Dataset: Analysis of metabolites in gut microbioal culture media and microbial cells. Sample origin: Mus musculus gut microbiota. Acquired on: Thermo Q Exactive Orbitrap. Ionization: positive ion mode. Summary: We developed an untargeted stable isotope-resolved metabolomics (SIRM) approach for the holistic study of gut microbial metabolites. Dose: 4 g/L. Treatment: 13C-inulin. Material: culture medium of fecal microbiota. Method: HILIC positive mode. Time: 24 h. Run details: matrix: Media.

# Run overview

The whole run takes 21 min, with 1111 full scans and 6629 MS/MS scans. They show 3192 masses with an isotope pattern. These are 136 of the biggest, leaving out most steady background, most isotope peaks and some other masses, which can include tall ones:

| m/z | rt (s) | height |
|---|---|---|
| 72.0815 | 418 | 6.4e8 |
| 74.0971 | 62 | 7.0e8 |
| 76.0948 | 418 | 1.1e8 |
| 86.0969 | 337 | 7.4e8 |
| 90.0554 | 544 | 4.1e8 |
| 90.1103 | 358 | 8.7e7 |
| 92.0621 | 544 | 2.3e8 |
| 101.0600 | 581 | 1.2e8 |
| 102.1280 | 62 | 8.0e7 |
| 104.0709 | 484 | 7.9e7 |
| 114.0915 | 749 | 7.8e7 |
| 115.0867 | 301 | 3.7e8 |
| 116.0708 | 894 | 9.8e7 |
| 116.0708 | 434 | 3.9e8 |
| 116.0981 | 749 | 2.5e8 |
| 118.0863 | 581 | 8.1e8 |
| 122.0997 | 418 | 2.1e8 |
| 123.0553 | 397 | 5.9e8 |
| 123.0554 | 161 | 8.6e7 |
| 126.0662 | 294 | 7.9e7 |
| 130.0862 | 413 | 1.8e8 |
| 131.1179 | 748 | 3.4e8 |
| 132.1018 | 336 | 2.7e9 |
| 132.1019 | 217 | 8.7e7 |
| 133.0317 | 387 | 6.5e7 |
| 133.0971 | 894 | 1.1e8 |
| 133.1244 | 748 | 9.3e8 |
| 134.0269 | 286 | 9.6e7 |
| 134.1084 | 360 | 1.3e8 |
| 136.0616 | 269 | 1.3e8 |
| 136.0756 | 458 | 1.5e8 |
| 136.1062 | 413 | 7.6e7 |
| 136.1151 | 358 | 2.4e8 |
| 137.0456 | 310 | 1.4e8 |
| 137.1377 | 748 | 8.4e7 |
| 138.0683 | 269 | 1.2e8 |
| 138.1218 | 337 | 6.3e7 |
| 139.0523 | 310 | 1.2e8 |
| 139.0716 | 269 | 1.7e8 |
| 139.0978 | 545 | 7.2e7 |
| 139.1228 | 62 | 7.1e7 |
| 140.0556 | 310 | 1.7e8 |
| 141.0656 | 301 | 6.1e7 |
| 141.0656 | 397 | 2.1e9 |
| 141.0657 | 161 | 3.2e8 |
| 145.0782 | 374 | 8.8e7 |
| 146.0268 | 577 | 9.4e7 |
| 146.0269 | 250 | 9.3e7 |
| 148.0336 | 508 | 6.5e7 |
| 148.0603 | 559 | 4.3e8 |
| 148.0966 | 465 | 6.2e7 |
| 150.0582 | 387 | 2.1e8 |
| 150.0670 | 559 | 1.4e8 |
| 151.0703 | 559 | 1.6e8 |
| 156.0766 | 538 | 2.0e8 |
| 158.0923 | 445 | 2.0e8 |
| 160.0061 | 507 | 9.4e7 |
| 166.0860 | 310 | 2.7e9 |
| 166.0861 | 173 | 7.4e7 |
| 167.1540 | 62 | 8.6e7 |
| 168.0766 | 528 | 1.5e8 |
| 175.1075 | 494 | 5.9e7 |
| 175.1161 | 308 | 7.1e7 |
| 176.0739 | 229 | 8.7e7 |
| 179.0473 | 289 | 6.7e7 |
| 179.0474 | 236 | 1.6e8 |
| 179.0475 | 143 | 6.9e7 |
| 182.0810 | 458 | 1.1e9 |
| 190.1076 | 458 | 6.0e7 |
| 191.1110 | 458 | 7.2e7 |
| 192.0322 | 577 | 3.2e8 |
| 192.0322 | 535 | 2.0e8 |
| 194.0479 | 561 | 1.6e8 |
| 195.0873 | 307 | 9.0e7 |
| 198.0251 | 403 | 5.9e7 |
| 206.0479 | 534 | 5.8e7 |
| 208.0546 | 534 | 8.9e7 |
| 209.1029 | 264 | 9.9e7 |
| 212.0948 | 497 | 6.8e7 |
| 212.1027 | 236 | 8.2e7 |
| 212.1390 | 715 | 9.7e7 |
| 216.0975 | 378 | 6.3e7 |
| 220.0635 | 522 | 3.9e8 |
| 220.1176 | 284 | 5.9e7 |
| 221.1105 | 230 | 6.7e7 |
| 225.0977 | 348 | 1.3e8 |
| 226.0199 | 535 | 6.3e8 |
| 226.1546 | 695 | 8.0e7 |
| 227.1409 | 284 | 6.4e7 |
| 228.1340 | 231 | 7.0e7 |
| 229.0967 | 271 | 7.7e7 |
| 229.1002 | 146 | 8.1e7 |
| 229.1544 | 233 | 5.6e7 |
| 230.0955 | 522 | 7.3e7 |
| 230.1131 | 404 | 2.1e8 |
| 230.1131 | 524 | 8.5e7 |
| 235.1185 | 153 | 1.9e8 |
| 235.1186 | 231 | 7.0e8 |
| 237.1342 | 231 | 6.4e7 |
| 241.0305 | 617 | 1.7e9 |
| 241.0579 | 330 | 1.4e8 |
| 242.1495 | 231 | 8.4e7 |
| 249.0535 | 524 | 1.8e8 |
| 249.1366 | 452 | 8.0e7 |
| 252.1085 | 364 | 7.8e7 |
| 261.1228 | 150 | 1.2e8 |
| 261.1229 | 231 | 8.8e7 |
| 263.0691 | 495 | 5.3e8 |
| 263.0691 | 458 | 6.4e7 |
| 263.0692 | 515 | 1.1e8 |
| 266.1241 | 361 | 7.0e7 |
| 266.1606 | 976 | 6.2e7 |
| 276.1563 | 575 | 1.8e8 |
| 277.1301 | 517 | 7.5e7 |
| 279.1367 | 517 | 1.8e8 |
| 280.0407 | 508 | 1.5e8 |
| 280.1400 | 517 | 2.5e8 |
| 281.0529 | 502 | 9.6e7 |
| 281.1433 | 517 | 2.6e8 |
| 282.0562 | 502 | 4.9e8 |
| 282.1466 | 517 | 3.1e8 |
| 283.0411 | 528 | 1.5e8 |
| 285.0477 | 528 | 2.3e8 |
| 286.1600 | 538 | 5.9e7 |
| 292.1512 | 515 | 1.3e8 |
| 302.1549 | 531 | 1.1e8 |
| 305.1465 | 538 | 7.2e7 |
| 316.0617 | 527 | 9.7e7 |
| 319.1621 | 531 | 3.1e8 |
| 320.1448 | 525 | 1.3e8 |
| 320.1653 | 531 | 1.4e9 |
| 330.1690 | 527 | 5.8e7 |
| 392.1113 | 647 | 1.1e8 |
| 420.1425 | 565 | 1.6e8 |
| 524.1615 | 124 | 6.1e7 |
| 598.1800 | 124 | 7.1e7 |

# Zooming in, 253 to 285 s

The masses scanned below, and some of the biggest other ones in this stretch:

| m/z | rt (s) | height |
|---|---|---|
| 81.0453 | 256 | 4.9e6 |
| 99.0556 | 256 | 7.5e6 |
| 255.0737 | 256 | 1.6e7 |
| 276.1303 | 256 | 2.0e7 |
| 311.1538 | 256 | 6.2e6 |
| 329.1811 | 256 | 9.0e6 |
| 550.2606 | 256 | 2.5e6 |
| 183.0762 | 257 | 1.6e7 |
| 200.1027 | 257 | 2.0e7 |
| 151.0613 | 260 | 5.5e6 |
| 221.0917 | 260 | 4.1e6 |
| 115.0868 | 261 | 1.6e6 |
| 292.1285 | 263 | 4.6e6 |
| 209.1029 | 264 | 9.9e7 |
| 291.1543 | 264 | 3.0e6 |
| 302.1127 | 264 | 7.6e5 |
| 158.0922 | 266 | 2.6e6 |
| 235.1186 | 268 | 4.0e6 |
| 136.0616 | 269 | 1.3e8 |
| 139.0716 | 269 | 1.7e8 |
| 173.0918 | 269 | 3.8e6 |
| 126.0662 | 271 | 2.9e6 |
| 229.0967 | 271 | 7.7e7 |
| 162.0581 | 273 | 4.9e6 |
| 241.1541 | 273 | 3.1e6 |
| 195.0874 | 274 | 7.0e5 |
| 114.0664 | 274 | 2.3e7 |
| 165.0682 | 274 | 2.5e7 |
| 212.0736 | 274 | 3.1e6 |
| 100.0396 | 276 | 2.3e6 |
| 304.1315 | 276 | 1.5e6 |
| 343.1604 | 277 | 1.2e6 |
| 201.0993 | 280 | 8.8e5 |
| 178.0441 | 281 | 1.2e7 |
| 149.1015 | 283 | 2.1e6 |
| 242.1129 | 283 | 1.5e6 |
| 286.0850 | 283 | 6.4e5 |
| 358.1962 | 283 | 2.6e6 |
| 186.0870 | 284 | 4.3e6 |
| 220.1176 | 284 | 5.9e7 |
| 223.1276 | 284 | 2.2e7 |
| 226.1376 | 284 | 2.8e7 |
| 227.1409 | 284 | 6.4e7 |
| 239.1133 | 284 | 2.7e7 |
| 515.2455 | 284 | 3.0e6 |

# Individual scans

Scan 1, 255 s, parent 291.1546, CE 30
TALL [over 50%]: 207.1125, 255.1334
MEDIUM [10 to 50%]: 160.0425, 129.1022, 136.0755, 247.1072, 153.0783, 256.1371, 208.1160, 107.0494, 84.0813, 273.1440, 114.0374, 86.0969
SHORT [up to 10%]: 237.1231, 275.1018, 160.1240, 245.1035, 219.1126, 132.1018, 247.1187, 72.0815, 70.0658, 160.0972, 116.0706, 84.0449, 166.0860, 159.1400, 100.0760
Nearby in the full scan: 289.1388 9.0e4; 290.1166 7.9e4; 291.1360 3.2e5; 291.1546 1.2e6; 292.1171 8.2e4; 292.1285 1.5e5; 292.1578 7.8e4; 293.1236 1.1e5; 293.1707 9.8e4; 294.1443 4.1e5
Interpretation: Likely formula C12H22N2O6 ([M+H]+, ion C12H23N2O6+). (p = 0.82).
Peaks: 273.1440 C12H21N2O5+ (H2O lost); 255.1334 C12H19N2O4+ (2 H2O lost); 247.1187 C11H19O6+ (CH4N2 lost); 237.1231 C12H17N2O3+ (3 H2O lost); 219.1126 C12H15N2O2+; 207.1125 C11H15N2O2+; 160.0972 C7H14NO3+; 153.0783 C8H11NO2+•; 136.0755 C8H10NO+; 132.1018 C6H14NO2+; 129.1022 C6H13N2O+; 107.0494 C7H7O+; 86.0969 C5H12N+; 84.0813 C5H10N+; 72.0815 C4H10N+; 70.0658 C4H8N+

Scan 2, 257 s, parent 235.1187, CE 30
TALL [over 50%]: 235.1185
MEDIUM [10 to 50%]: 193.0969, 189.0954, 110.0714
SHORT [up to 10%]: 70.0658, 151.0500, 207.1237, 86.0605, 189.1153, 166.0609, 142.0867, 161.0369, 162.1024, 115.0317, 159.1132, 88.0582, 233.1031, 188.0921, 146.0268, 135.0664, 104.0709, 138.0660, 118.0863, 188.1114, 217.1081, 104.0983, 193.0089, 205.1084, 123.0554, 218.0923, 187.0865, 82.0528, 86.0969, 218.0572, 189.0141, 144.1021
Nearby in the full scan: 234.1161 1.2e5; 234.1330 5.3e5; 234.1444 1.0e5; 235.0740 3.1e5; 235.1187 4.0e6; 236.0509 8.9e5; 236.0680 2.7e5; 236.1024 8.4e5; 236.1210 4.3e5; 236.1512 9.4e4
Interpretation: Tentatively Cyclo(his-pro), O=C1C(Cc2cnc[nH]2)N=C(O)C2CCCN12 or a related isomer (C11H14N4O2, [M+H]+). (p = 0.68).
Peaks: 235.1185 C11H15N4O2+ precursor; 218.0923 C11H12N3O2+ (NH3 lost); 217.1081 C11H13N4O+ (H2O lost); 207.1237 C10H15N4O+ (CO lost); 205.1084 C10H13N4O+ (CH2O lost); 193.0969 C10H13N2O2+ (CH2N2 lost); 166.0609 C7H8N3O2+ (C4H7N lost); 162.1024 C9H12N3+ (C2H3NO2 lost); 151.0500 C7H7N2O2+ (C4H8N2 lost); 142.0867 C7H12NO2+ (C4H3N3 lost); 138.0660 C6H8N3O+ (C5H7NO lost); 135.0664 C6H7N4+; 123.0554 C6H7N2O+; 118.0863 C5H12NO2+; 110.0714 C5H8N3+; 104.0709 C4H10NO2+; 86.0969 C5H12N+; 86.0605 C4H8NO+; 70.0658 C4H8N+
Chance of each structure for C11H14N4O2 [M+H]+: Cyclo(his-pro), O=C1C(Cc2cnc[nH]2)N=C(O)C2CCCN12: 0.29; something else: 0.71

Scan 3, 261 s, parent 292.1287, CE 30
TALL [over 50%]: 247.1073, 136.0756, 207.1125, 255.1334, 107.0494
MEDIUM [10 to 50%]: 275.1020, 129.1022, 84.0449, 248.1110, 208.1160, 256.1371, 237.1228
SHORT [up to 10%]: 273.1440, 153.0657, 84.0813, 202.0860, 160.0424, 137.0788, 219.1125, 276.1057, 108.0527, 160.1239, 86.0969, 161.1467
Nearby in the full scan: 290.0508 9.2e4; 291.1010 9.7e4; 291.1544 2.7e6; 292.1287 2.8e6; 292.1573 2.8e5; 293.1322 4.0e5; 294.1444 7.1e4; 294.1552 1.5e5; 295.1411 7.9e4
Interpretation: Likely formula C14H17N3O4 ([M+H]+, ion C14H18N3O4+). (p = 0.82).
Peaks: 275.1020 C14H15N2O4+ (NH3 lost); 247.1073 C13H15N2O3+ (CH3NO lost); 237.1228 C12H17N2O3+ (C2HNO lost); 219.1125 C12H15N2O2+ (C2H3NO2 lost); 207.1125 C11H15N2O2+ (C3H3NO2 lost); 202.0860 C12H12NO2+ (C2H6N2O2 lost); 153.0657 C7H9N2O2+; 136.0756 C8H10NO+; 129.1022 C6H13N2O+; 107.0494 C7H7O+; 86.0969 C5H12N+; 84.0813 C5H10N+; 84.0449 C4H6NO+
Chance of each structure for C14H17N3O4 [M+H]+: NC(=O)CCC1NC(=O)C(Cc2ccc(O)cc2)NC1=O (in silico): 0.16; something else: 0.84

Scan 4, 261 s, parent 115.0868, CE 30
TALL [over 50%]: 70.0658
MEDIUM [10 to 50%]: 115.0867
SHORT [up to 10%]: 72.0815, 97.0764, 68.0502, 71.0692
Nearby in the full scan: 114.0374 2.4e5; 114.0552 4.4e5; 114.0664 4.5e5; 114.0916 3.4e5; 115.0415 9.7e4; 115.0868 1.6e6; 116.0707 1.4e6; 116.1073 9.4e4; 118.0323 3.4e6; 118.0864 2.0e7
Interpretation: Likely formula C5H10N2O ([M+H]+, ion C5H11N2O+). (p = 0.87).
Peaks: 115.0867 C5H11N2O+ precursor; 97.0764 C5H9N2+ (H2O lost); 72.0815 C4H10N+ (HNCO lost); 70.0658 C4H8N+ (CH3NO lost)
Chance of each structure: 3-aminopiperidin-2-one, NC1CCCNC1=O as [M+H]+: 0.20; prolinamide, NC(=O)C1CCCN1 as [M+H]+: 0.06; Ornithine, NCCCC(N)C(=O)O as [M+H-H2O]+: 0.05; something else: 0.69

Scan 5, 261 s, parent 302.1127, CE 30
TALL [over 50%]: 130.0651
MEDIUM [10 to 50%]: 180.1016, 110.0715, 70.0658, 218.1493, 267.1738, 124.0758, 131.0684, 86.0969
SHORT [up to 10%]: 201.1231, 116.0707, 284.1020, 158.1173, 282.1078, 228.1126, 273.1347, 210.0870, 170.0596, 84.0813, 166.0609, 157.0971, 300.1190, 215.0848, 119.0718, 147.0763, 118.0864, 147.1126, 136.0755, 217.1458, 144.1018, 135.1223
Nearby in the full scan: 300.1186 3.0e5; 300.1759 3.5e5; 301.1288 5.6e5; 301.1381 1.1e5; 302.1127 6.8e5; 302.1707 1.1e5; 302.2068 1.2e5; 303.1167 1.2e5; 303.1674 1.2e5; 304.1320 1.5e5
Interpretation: Low-mass fragments fit 130.0651 C9H8N+, 124.0758 C7H10NO+, 116.0707 C5H10NO2+, 110.0715 C5H8N3+, 86.0969 C5H12N+, 70.0658 C4H8N+. Formula: undetermined. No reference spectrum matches.

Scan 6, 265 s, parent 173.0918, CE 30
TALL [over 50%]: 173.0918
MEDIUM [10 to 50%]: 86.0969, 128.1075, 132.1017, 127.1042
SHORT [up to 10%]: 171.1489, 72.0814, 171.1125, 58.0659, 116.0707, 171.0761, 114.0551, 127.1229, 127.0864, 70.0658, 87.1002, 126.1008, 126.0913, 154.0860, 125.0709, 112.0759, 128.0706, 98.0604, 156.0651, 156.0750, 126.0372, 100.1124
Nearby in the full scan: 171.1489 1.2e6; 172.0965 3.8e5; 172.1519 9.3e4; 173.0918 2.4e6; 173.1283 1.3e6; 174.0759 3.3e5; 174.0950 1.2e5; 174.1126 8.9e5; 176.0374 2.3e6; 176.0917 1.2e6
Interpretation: Likely formula C7H12N2O3 ([M+H]+, ion C7H13N2O3+). (p = 0.78).
Peaks: 173.0918 C7H13N2O3+ precursor; 127.0864 C6H11N2O+ (CH2O2 lost); 116.0707 C5H10NO2+ (C2H3NO lost); 114.0551 C5H8NO2+ (C2H5NO lost); 86.0969 C5H12N+ (C2HNO3 lost); 72.0814 C4H10N+; 70.0658 C4H8N+; 58.0659 C3H8N+

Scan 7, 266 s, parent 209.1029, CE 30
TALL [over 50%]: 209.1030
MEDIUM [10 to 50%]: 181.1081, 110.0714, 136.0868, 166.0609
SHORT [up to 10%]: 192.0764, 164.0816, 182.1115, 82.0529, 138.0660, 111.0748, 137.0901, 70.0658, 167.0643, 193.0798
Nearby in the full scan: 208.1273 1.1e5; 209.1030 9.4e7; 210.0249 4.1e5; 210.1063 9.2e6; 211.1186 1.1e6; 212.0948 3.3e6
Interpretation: The ion is C9H13N4O2+. (p = 1.00). Class: Carboxylic acids and derivatives.
Peaks: 209.1030 C9H13N4O2+ precursor; 192.0764 C9H10N3O2+ (NH3 lost); 181.1081 C8H13N4O+ (CO lost); 166.0609 C7H8N3O2+ (C2H5N lost); 164.0816 C8H10N3O+ (CH3NO lost); 138.0660 C6H8N3O+ (C3H5NO lost); 136.0868 C7H10N3+ (C2H3NO2 lost); 110.0714 C5H8N3+ (C4H5NO2 lost); 70.0658 C4H8N+

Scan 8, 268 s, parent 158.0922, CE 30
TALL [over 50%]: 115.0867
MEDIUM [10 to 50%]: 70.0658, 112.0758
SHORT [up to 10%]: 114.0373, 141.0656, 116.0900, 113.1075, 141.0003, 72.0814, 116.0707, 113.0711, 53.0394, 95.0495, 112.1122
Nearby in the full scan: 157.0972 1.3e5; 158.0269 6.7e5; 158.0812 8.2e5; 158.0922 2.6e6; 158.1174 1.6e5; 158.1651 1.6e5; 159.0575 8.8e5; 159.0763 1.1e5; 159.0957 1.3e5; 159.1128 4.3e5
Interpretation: Likely formula C6H11N3O2 ([M+H]+, ion C6H12N3O2+). (p = 0.88).
Peaks: 141.0656 C6H9N2O2+ (NH3 lost); 116.0707 C5H10NO2+ (CH2N2 lost); 115.0867 C5H11N2O+ (HNCO lost); 113.0711 C5H9N2O+ (CH3NO lost); 72.0814 C4H10N+ (C2H2N2O2 lost); 70.0658 C4H8N+ (C2H4N2O2 lost)
Chance of each structure: Citrulline, NC(=O)NCCCC(N)C(=O)O as [M+H-H2O]+: 0.10; 4,6-dimethyl-1,2,5-triazepane-3,7-dione, CC1NC(C)C(O)=NN=C1O as [M+H]+: 0.09; 4-(4-aminobutyl)-1,2,5-oxadiazol-3-one, NCCCCc1no[nH]c1=O as [M+H]+: 0.05; something else: 0.76

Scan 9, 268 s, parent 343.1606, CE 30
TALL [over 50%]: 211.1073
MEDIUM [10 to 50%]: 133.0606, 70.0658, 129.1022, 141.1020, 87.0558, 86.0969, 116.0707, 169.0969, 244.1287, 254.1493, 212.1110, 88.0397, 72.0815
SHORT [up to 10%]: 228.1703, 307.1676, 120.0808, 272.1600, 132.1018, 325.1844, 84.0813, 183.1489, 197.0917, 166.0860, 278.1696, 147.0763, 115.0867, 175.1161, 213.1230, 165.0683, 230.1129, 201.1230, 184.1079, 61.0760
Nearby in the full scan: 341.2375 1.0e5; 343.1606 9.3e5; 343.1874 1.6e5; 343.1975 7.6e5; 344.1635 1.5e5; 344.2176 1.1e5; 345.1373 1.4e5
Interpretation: Likely formula C14H22N4O6 ([M+H]+, ion C14H23N4O6+). (p = 0.79).
Peaks: 272.1600 C12H22N3O4+ (C2HNO2 lost); 254.1493 C12H20N3O3+ (C2H3NO3 lost); 244.1287 C10H18N3O4+ (C4H5NO2 lost); 228.1703 C11H22N3O2+; 213.1230 C10H17N2O3+; 211.1073 C10H15N2O3+; 197.0917 C9H13N2O3+; 183.1489 C10H19N2O+; 169.0969 C8H13N2O2+; 166.0860 C9H12NO2+; 147.0763 C5H11N2O3+; 141.1020 C7H13N2O+; 133.0606 C4H9N2O3+; 132.1018 C6H14NO2+; 129.1022 C6H13N2O+; 120.0808 C8H10N+; 116.0707 C5H10NO2+; 115.0867 C5H11N2O+; 88.0397 C3H6NO2+; 87.0558 C3H7N2O+; 86.0969 C5H12N+; 84.0813 C5H10N+; 72.0815 C4H10N+; 70.0658 C4H8N+

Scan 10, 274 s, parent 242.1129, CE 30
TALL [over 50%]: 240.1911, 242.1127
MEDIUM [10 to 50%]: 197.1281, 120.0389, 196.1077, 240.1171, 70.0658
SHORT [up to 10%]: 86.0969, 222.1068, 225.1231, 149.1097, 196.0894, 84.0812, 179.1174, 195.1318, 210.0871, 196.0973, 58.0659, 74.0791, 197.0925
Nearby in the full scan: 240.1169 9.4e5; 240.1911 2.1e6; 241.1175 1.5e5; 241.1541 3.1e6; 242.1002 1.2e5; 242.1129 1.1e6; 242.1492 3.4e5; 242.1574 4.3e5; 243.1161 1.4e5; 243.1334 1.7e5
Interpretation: Ion formula probably C10H16N3O4+. This ion alone may not settle the call.

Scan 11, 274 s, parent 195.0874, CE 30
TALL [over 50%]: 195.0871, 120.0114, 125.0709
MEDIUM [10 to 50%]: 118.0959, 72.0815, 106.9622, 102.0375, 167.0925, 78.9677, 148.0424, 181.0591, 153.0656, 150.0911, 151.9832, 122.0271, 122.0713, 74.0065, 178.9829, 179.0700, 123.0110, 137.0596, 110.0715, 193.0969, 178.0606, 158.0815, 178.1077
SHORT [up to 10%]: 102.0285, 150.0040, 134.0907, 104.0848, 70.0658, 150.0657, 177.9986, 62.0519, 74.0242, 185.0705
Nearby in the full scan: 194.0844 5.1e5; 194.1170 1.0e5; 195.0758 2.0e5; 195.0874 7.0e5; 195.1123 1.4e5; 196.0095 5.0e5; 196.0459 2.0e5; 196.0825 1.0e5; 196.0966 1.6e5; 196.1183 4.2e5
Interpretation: Ion formula probably C8H11N4O2+. Possibly formed in the source.

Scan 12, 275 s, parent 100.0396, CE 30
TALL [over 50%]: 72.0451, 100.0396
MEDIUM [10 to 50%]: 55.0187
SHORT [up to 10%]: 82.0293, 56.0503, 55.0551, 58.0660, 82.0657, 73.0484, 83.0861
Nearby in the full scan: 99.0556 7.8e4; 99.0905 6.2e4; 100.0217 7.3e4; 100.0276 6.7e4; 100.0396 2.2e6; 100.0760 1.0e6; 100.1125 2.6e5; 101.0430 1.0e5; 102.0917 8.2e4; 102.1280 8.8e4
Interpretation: The ion is C4H6NO2+. Possibly formed in the source. (p = 0.94).
Peaks: 100.0396 C4H6NO2+ precursor; 82.0293 C4H4NO+ (H2O lost); 72.0451 C3H6NO+ (CO lost); 56.0503 C3H6N+ (CO2 lost); 55.0187 C3H3O+ (CH3NO lost)

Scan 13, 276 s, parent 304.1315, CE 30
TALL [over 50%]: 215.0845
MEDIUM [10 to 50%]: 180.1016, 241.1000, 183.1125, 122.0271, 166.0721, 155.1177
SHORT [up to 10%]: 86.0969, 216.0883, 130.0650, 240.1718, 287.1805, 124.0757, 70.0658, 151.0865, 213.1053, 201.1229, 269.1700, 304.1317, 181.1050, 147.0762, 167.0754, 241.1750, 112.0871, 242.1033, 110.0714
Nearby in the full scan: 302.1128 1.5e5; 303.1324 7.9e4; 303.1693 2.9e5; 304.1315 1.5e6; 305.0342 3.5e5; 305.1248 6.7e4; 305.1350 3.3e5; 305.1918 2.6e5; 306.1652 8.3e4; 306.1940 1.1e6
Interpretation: Likely formula C12H21N3O4S ([M+H]+, ion C12H22N3O4S+). (p = 0.75).
Peaks: 304.1317 C12H22N3O4S+ precursor; 241.1000 C11H17N2O2S+ (CH5NO2 lost); 240.1718 C12H22N3O2+ (O2S lost); 215.0845 C9H15N2O2S+ (C3H7NO2 lost); 213.1053 C10H17N2OS+ (C2H5NO3 lost); 201.1229 C9H17N2O3+; 183.1125 C9H15N2O2+; 180.1016 C10H14NO2+; 155.1177 C8H15N2O+; 151.0865 C8H11N2O+; 147.0762 C5H11N2O3+; 130.0650 C9H8N+; 124.0757 C7H10NO+; 122.0271 C3H8NO2S+; 86.0969 C5H12N+; 70.0658 C4H8N+
Chance of each structure for C12H21N3O4S [M+H]+: CC(C)CC1NC(=O)C(CSCC(N)C(=O)O)NC1=O (in silico): 0.11; something else: 0.89

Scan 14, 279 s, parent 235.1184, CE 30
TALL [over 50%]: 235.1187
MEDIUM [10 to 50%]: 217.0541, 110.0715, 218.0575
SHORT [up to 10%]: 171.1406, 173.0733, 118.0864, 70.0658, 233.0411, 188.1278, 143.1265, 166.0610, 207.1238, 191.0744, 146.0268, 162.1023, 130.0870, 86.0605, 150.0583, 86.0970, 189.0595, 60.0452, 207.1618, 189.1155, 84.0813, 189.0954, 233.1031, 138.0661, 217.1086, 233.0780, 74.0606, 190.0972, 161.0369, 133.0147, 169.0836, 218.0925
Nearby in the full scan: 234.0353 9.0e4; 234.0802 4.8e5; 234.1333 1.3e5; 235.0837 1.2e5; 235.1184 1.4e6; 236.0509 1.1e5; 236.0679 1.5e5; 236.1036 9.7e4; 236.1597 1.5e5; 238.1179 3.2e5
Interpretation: Ion formula probably C11H15N4O2+.

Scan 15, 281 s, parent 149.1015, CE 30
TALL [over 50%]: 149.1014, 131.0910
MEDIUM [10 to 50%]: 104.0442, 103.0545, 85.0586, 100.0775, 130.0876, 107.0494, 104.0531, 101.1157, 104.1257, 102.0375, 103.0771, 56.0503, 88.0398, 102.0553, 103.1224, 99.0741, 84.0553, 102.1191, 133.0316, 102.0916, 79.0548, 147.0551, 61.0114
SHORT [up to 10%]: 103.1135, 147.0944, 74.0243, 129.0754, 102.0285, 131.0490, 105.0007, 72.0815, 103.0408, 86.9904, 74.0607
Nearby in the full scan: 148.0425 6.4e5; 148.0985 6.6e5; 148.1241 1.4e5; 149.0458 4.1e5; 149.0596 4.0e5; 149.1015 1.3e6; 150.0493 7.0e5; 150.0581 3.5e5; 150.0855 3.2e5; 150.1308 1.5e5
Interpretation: Neutral losses: H2O to 131.0910, C2H7N to 104.0442. Formula: undetermined. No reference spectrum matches.

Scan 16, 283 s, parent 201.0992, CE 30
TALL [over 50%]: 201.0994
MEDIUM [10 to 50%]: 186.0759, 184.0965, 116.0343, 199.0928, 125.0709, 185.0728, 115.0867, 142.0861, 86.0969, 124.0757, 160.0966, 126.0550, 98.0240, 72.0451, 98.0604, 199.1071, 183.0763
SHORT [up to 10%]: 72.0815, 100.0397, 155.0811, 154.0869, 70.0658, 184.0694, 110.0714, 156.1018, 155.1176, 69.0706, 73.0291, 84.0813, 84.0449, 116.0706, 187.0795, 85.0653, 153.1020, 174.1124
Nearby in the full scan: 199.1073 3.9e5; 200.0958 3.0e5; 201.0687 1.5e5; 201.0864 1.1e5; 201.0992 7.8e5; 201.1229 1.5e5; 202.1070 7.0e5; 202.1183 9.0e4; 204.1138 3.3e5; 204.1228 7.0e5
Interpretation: Low-mass fragments fit 156.1018 C8H14NO2+, 154.0869 C8H12NO2+, 142.0861 C7H12NO2+, 126.0550 C6H8NO2+, 125.0709 C6H9N2O+, 124.0757 C7H10NO+, 116.0706 C5H10NO2+, 116.0343 C4H6NO3+, 115.0867 C5H11N2O+, 110.0714 C5H8N3+, 100.0397 C4H6NO2+, 98.0604 C5H8NO+, 98.0240 C4H4NO2+, 86.0969 C5H12N+, 85.0653 C5H9O+, 84.0813 C5H10N+, 84.0449 C4H6NO+, 72.0815 C4H10N+, 72.0451 C3H6NO+, 70.0658 C4H8N+. Ranked ion formulas (unconfirmed): C5H18N2O4P+, score 0.16. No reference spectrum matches.

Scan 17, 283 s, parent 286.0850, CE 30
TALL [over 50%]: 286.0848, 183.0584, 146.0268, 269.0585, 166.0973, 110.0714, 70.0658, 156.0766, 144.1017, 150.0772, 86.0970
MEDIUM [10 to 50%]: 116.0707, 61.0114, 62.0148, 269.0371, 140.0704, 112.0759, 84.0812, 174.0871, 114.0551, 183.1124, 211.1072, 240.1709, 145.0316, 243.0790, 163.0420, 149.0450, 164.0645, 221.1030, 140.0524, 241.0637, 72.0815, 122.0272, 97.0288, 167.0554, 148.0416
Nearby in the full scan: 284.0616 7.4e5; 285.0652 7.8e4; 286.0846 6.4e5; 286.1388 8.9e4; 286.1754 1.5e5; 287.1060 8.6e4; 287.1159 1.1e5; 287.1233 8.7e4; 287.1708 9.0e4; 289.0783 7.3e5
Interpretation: Ion formula probably C11H16N3O4S+. (p = 0.60).
Peaks: 286.0848 C11H16N3O4S+ precursor; 269.0585 C11H13N2O4S+ (NH3 lost); 243.0790 C10H15N2O3S+ (HNCO lost); 241.0637 C10H13N2O3S+ (CH3NO lost); 211.1072 C10H15N2O3+ (CHNOS lost); 183.1124 C9H15N2O2+; 183.0584 C8H11N2OS+; 174.0871 C6H12N3O3+; 166.0973 C8H12N3O+; 163.0420 C6H11O3S+; 156.0766 C6H10N3O2+; 146.0268 C5H8NO2S+; 145.0316 C6H9O2S+; 144.1017 C7H14NO2+; 140.0704 C7H10NO2+; 140.0524 C7H10NS+; 122.0272 C3H8NO2S+; 116.0707 C5H10NO2+; 114.0551 C5H8NO2+; 112.0759 C6H10NO+; 110.0714 C5H8N3+; 97.0288 C5H5O2+; 86.0970 C5H12N+; 84.0812 C5H10N+; 72.0815 C4H10N+; 70.0658 C4H8N+; 61.0114 C2H5S+

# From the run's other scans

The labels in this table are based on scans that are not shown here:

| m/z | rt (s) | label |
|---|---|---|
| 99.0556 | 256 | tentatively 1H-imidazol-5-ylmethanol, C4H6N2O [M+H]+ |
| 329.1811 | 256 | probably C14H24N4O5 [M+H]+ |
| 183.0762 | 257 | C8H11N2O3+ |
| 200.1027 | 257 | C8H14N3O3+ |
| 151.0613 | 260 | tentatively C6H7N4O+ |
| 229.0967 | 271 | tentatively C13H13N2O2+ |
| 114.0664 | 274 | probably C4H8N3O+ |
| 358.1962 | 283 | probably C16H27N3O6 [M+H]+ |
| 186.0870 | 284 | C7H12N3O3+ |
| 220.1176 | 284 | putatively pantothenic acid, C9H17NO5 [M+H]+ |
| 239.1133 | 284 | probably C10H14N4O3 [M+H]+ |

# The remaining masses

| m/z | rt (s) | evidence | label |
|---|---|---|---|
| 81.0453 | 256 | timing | probably [M+H-H2O]+ of the molecule that gives 99.0556 (tentatively 1H-imidazol-5-ylmethanol) |
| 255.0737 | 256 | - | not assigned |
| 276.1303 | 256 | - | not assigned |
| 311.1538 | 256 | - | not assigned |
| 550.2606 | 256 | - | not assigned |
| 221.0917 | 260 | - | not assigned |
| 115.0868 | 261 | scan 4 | probably C5H10N2O [M+H]+ |
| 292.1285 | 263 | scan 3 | probably C14H17N3O4 [M+H]+ |
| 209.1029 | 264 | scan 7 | C9H13N4O2+ |
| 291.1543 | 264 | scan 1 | probably C12H22N2O6 [M+H]+ |
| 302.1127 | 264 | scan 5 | not assigned |
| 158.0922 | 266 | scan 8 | probably C6H11N3O2 [M+H]+ |
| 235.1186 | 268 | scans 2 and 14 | tentatively Cyclo(his-pro) or an isomer, C11H14N4O2 [M+H]+ |
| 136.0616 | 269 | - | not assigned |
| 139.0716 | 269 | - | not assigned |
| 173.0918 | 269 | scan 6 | probably C7H12N2O3 [M+H]+ |
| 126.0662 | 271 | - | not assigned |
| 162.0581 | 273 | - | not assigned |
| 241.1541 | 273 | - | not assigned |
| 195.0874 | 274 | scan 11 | tentatively C8H11N4O2+ |
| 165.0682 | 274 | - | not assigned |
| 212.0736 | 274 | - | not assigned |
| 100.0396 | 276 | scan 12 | probably C4H6NO2+ |
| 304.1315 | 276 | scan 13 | probably C12H21N3O4S [M+H]+ |
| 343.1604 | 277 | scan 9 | probably C14H22N4O6 [M+H]+ |
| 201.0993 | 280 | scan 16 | not assigned |
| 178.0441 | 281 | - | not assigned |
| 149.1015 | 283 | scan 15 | not assigned |
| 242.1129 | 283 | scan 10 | tentatively C10H16N3O4+ |
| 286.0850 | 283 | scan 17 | tentatively C11H16N3O4S+ |
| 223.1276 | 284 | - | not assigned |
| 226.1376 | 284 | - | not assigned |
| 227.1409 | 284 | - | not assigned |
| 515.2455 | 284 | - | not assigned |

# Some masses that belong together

- At 256 s, 2 masses probably come from one molecule, tentatively 1H-imidazol-5-ylmethanol (C4H6N2O): 99.0556 [M+H]+ and 81.0453 [M+H-H2O]+.